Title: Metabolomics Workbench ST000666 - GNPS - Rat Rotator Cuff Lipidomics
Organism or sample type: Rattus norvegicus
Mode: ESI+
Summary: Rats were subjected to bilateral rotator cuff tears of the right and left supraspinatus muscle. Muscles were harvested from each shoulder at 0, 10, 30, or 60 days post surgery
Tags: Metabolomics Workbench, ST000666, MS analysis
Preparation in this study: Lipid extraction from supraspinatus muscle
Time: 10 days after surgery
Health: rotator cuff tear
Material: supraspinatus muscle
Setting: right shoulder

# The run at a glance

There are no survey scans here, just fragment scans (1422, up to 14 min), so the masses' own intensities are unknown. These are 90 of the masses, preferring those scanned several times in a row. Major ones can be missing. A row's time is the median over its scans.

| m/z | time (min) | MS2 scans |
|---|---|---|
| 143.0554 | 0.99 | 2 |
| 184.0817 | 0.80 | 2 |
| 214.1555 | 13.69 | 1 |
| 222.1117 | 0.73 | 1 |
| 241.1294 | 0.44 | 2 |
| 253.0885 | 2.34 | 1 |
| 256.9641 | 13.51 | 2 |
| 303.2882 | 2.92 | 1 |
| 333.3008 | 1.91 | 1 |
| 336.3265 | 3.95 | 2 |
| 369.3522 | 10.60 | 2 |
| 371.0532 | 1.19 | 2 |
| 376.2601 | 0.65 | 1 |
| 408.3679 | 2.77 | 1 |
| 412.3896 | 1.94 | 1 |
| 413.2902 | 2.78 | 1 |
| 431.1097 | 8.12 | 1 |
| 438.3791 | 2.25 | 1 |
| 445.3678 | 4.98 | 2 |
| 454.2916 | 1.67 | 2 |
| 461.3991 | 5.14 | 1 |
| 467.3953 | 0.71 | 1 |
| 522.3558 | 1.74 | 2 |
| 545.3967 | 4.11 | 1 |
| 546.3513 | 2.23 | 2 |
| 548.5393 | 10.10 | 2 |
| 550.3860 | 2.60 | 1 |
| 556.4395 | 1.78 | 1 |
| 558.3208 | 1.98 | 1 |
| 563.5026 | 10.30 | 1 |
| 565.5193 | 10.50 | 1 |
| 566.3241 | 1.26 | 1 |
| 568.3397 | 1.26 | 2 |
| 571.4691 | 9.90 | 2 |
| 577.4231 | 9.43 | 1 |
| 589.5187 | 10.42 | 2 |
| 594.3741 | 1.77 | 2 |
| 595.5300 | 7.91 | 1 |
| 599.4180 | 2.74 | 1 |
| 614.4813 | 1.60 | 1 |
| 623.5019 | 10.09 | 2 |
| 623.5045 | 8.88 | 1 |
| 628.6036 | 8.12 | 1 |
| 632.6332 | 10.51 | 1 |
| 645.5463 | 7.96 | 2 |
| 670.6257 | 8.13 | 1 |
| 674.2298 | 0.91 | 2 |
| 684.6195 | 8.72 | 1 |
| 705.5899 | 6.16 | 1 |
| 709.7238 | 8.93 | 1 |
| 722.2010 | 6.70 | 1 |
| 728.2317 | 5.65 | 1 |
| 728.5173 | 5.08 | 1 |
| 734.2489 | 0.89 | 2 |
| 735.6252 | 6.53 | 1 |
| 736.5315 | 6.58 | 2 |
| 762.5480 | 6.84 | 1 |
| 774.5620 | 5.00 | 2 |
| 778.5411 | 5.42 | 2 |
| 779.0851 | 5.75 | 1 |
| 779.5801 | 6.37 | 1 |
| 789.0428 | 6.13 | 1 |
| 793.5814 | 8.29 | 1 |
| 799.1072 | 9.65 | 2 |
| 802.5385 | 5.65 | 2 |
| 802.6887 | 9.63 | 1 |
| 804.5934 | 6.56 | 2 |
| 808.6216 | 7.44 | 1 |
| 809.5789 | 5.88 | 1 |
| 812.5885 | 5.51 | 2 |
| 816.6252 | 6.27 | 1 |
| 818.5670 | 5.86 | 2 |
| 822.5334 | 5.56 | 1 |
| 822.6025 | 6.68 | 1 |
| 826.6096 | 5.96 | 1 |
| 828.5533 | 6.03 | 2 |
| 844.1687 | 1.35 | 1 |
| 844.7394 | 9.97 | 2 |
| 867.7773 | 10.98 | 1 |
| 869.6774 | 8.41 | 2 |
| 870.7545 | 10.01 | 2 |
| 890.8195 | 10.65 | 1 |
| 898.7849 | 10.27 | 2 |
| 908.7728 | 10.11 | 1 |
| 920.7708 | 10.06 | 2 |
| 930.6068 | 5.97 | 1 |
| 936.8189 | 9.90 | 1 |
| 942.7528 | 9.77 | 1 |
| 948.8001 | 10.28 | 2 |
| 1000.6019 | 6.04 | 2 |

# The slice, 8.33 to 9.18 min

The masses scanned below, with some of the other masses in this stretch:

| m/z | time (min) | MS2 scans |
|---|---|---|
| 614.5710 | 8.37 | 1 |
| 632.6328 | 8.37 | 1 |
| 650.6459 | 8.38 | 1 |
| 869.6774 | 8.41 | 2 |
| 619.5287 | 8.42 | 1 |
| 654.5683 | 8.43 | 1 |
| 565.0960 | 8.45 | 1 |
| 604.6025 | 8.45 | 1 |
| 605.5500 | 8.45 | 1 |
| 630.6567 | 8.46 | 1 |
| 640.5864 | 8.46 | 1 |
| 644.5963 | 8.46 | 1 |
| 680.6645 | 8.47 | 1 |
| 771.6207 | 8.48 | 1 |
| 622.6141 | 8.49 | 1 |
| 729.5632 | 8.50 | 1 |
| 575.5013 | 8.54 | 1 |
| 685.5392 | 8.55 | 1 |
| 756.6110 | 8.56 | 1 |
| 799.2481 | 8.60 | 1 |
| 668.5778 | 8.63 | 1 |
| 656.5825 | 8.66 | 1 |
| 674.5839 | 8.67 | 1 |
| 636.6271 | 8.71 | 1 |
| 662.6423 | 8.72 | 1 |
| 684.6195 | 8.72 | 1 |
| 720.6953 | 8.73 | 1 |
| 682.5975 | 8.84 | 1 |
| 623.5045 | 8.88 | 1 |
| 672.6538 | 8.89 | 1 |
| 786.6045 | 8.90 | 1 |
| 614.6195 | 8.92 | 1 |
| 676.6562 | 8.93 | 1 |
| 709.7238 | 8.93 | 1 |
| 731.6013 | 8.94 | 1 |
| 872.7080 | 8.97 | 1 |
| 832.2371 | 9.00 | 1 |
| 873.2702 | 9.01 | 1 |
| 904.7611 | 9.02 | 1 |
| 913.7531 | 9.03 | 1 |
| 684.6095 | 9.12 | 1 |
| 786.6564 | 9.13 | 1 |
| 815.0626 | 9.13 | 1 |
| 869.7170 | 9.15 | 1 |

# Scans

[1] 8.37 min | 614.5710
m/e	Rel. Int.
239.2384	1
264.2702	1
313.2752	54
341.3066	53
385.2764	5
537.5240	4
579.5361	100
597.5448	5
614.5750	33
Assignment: [M+NH4]+ of DG 16:0_18:0, C37H72O5 (rule-based lipid annotation). Branching and the place of the chain on the backbone are not determined.
Assigned peaks:
313.2752 = C19H37O3+
341.3066 = C21H41O3+
579.5361 = C37H71O4+ (loss of H2O + NH3)
597.5448 = C37H73O5+ (loss of NH3)
614.5750 = precursor

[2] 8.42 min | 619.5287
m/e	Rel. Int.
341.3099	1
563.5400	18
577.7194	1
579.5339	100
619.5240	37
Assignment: Appears at about the same time as scan 1, and the two masses fit one molecule, C37H72O5, as [M+NH4]+ there and [M+Na]+ here. That would make the ion C37H72NaO5+.

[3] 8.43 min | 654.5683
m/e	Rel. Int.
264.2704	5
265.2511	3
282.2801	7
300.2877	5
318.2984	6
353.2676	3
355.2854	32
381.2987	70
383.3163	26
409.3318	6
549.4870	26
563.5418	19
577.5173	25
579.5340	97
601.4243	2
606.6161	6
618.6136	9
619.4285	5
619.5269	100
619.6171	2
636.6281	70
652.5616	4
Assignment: Best ion formula, uncertain: C39H76NO6+.
Assigned peaks:
264.2704 = C18H34N+
282.2801 = C18H36NO+
318.2984 = C18H40NO3+
355.2854 = C21H39O4+
381.2987 = C23H41O4+
383.3163 = C23H43O4+
409.3318 = C25H45O4+
549.4870 = C35H65O4+
563.5418 = C37H71O3+ (loss of C2H5NO3)
577.5173 = C37H69O4+ (loss of C2H7NO2)
579.5340 = C37H71O4+ (loss of C2H5NO2)
619.5269 = C39H71O5+ (loss of H2O + NH3)

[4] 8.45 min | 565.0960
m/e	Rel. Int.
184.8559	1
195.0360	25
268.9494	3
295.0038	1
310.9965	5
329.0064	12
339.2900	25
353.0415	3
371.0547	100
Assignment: Formula candidates: C21H26O16P+ 0.19.

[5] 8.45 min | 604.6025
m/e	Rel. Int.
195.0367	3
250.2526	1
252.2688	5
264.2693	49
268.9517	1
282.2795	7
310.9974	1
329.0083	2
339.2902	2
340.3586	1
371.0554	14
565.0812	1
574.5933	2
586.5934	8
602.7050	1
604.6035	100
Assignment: Ion formula C40H78NO2+; adduct and structure open. (p = 0.99). Likely class: Sphingolipids.
Assigned peaks:
252.2688 = C17H34N+
264.2693 = C18H34N+
282.2795 = C18H36NO+
574.5933 = C39H76NO+ (loss of CH2O)
586.5934 = C40H76NO+ (loss of H2O)
604.6035 = precursor

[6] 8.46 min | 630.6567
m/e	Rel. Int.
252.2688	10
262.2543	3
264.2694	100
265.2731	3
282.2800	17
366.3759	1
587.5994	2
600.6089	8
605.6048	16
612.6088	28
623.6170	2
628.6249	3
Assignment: Formula candidates: C43H84NO+ 0.57. Assuming C43H84NO+: fragment formulas: 600.6089 C41H78NO+, 282.2800 C18H36NO+, 264.2694 C18H34N+, 252.2688 C17H34N+.

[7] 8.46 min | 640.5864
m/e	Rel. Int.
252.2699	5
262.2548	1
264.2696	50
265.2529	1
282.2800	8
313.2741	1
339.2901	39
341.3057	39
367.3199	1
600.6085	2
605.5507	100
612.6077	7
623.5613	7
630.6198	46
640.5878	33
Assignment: Ion formula C39H78NO5+; adduct and structure open. (p = 1.00). Likely class: Glycerolipids.
Assigned peaks:
252.2699 = C17H34N+
264.2696 = C18H34N+
282.2800 = C18H36NO+
339.2901 = C21H39O3+
341.3057 = C21H41O3+
605.5507 = C39H73O4+ (loss of H2O + NH3)
623.5613 = C39H75O5+ (loss of NH3)
640.5878 = precursor

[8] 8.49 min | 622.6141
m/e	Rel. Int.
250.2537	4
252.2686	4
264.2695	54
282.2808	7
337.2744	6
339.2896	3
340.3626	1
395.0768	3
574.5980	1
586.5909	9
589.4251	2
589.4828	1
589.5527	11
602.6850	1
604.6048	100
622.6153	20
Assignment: The fragments point to ceramide: Cer 18:1;O2/22:0, C40H79NO3, [M+H]+.
Assigned peaks:
252.2686 = C17H34N+
264.2695 = C18H34N+
282.2808 = C18H36NO+
337.2744 = C21H37O3+
586.5909 = C40H76NO+ (loss of 2 H2O)
604.6048 = C40H78NO2+ (loss of H2O)
622.6153 = precursor

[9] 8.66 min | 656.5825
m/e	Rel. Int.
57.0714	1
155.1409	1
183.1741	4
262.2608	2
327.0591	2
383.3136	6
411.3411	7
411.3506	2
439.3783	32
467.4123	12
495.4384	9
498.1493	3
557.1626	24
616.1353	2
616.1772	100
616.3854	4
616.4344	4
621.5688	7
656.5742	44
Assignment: Level 3: TG 36:0 | C39H74O6 | [M+NH4]+. Only the total of carbons and double bonds is known.
Assigned peaks:
383.3136 = C23H43O4+
439.3783 = C27H51O4+
467.4123 = C29H55O4+
495.4384 = C31H59O4+

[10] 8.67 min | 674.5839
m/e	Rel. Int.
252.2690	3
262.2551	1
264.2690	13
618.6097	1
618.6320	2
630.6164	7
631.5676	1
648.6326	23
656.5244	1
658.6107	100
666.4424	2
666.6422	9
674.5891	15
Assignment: Best ion formula, uncertain: C41H81KNO3+. This ion alone may not settle the call. Much of the strong signal is not assigned to this ion.

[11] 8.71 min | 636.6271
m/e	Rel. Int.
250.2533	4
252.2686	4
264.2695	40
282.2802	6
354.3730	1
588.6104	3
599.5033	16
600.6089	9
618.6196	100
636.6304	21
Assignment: The fragments point to ceramide: Cer 18:1;O2/23:0, C41H81NO3, [M+H]+.
Assigned peaks:
264.2695 = C18H34N+
282.2802 = C18H36NO+
600.6089 = C41H78NO+ (loss of 2 H2O)
618.6196 = C41H80NO2+ (loss of H2O)
636.6304 = precursor

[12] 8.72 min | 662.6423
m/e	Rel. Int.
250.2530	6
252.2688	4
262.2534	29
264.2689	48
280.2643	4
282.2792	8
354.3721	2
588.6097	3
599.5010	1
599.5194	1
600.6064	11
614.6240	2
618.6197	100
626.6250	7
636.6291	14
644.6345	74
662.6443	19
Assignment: Lipid: Cer 43:2;O2 (C43H83NO3, [M+H]+).
Assigned peaks:
250.2530 = C17H32N+
252.2688 = C17H34N+
262.2534 = C18H32N+
264.2689 = C18H34N+
280.2643 = C18H34NO+
282.2792 = C18H36NO+
600.6064 = C41H78NO+ (loss of C2H6O2)
618.6197 = C41H80NO2+ (loss of C2H4O)
626.6250 = C43H80NO+ (loss of 2 H2O)
636.6291 = C41H82NO3+ (loss of C2H2)
644.6345 = C43H82NO2+ (loss of H2O)
662.6443 = precursor

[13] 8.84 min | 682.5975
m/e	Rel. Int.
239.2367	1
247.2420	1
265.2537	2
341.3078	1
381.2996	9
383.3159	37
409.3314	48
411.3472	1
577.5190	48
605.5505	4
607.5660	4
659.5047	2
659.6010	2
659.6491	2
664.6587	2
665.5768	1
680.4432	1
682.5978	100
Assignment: Likely formula C41H76O6 ([M+NH4]+, ion C41H80NO6+). (p = 0.99). Likely class: Glycerolipids.
Assigned peaks:
265.2537 = C18H33O+
381.2996 = C23H41O4+
383.3159 = C23H43O4+
409.3314 = C25H45O4+
577.5190 = C37H69O4+
605.5505 = C39H73O4+ (loss of C2H7NO2)
607.5660 = C39H75O4+ (loss of C2H5NO2)
682.5978 = precursor

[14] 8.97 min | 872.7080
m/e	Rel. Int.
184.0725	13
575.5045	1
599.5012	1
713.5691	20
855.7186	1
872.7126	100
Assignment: phosphatidylcholine; PC 42:1; C50H98NO8P; [M+H]+. Only the total of carbons and double bonds is known.
Assigned peaks:
184.0725 = C5H15NO4P+
575.5045 = C37H67O4+
872.7126 = precursor

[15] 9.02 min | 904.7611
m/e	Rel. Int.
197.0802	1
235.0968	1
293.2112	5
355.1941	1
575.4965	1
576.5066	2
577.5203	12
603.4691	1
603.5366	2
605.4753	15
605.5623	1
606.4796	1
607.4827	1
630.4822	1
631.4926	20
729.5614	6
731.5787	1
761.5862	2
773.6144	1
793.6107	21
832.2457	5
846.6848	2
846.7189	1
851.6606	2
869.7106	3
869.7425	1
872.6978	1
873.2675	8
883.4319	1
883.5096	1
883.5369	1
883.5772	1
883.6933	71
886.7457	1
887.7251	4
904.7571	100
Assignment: Best ion formula, uncertain: C55H102NO8+. A better scan would help confirm this.

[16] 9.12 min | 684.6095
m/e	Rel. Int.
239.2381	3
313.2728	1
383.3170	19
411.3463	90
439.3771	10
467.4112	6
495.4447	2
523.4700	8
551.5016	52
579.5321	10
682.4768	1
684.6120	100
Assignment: Level 3: C41H78O6 | [M+NH4]+ | TG 38:0 or isomer. Compound class: triacylglycerol.
Assigned peaks:
239.2381 = C16H31O+
313.2728 = C19H37O3+
383.3170 = C23H43O4+
411.3463 = C25H47O4+
439.3771 = C27H51O4+
467.4112 = C29H55O4+
523.4700 = C33H63O4+
551.5016 = C35H67O4+
684.6120 = precursor

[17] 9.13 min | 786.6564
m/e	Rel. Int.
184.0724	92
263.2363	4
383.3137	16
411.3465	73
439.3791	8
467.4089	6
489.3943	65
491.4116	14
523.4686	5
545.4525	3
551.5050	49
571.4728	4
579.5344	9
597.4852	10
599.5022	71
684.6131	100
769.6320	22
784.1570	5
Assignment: Formula only (level 4): ion C49H88NO6+; adduct uncertain.
Assigned peaks:
383.3137 = C23H43O4+
411.3465 = C25H47O4+
439.3791 = C27H51O4+
467.4089 = C29H55O4+
489.3943 = C31H53O4+
491.4116 = C31H55O4+
551.5050 = C35H67O4+
579.5344 = C37H71O4+
597.4852 = C39H65O4+
599.5022 = C39H67O4+
684.6131 = C41H82NO6+
769.6320 = C49H85O6+ (loss of NH3)

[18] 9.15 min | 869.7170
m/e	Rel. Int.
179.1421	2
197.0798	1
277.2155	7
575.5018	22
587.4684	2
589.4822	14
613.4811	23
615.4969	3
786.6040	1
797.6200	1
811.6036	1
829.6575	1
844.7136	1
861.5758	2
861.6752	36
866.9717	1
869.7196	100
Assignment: Ion formula C55H97O7+; adduct and structure open. (p = 0.98). Likely class: Glycerolipids.
Assigned peaks:
179.1421 = C12H19O+
277.2155 = C18H29O2+
575.5018 = C37H67O4+
587.4684 = C37H63O5+
589.4822 = C37H65O5+
613.4811 = C39H65O5+
615.4969 = C39H67O5+
869.7196 = precursor

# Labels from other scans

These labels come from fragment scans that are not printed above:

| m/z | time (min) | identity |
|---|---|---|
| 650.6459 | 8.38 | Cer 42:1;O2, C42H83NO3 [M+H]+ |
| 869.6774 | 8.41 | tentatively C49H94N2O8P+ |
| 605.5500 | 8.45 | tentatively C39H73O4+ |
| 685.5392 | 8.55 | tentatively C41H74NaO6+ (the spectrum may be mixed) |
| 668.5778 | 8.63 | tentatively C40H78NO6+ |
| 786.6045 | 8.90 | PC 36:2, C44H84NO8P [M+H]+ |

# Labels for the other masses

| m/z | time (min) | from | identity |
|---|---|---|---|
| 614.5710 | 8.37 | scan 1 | DG 16:0_18:0, C37H72O5 [M+NH4]+ |
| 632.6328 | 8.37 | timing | probably [M+H-H2O]+ of the molecule that gives 650.6459 (Cer 42:1;O2) |
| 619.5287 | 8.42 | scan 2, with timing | probably [M+Na]+ of the molecule that gives 614.5710 (DG 16:0_18:0) |
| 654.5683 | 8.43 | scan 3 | tentatively C39H76NO6+ |
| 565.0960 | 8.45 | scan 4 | no label |
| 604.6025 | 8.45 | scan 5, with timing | probably [M+H-H2O]+ of the molecule that gives 622.6141 (Cer 18:1;O2/22:0) |
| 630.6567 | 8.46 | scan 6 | no label |
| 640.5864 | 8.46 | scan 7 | C39H78NO5+ |
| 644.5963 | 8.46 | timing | probably [M+Na]+ of the molecule that gives 622.6141 (Cer 18:1;O2/22:0) |
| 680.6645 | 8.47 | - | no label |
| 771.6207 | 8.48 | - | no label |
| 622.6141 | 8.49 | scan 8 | Cer 18:1;O2/22:0, C40H79NO3 [M+H]+ |
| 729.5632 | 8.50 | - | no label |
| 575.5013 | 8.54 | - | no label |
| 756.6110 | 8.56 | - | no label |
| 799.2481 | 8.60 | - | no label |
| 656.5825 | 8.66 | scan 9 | TG 36:0, C39H74O6 [M+NH4]+ |
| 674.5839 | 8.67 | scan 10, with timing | probably [M+K]+ of the molecule that gives 636.6271 (Cer 18:1;O2/23:0) |
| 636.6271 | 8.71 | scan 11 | Cer 18:1;O2/23:0, C41H81NO3 [M+H]+ |
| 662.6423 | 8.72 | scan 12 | Cer 43:2;O2, C43H83NO3 [M+H]+ |
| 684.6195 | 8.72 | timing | probably [M+Na]+ of the molecule that gives 662.6423 (Cer 43:2;O2) |
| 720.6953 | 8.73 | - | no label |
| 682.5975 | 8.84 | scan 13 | probably C41H76O6 [M+NH4]+ |
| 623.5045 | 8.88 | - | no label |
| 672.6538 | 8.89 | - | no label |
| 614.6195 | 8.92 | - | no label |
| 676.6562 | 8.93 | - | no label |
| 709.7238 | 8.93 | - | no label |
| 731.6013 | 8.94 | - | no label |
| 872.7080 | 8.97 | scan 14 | PC 42:1, C50H98NO8P [M+H]+ |
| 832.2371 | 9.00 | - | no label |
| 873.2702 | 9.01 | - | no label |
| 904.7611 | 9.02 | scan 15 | tentatively C55H102NO8+ |
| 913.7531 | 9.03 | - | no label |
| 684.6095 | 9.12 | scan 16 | tentatively TG 38:0 or an isomer, C41H78O6 [M+NH4]+ |
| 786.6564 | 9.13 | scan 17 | C49H88NO6+ |
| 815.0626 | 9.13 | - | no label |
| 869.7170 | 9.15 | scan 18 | C55H97O7+ |

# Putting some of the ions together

- At 8.37 min, 2 masses probably come from one molecule, DG 16:0_18:0 (C37H72O5): 614.5710 [M+NH4]+ and 619.5287 [M+Na]+.
- At 8.38 min, 2 masses probably come from one molecule, Cer 42:1;O2 (C42H83NO3): 650.6459 [M+H]+ and 632.6328 [M+H-H2O]+.
- At 8.49 min, 3 masses probably come from one molecule, Cer 18:1;O2/22:0 (C40H79NO3): 622.6141 [M+H]+, 644.5963 [M+Na]+ and 604.6025 [M+H-H2O]+.
- At 8.71 min, 2 masses probably come from one molecule, Cer 18:1;O2/23:0 (C41H81NO3): 636.6271 [M+H]+ and 674.5839 [M+K]+.
- At 8.72 min, 2 masses probably come from one molecule, Cer 43:2;O2 (C43H83NO3): 662.6423 [M+H]+ and 684.6195 [M+Na]+.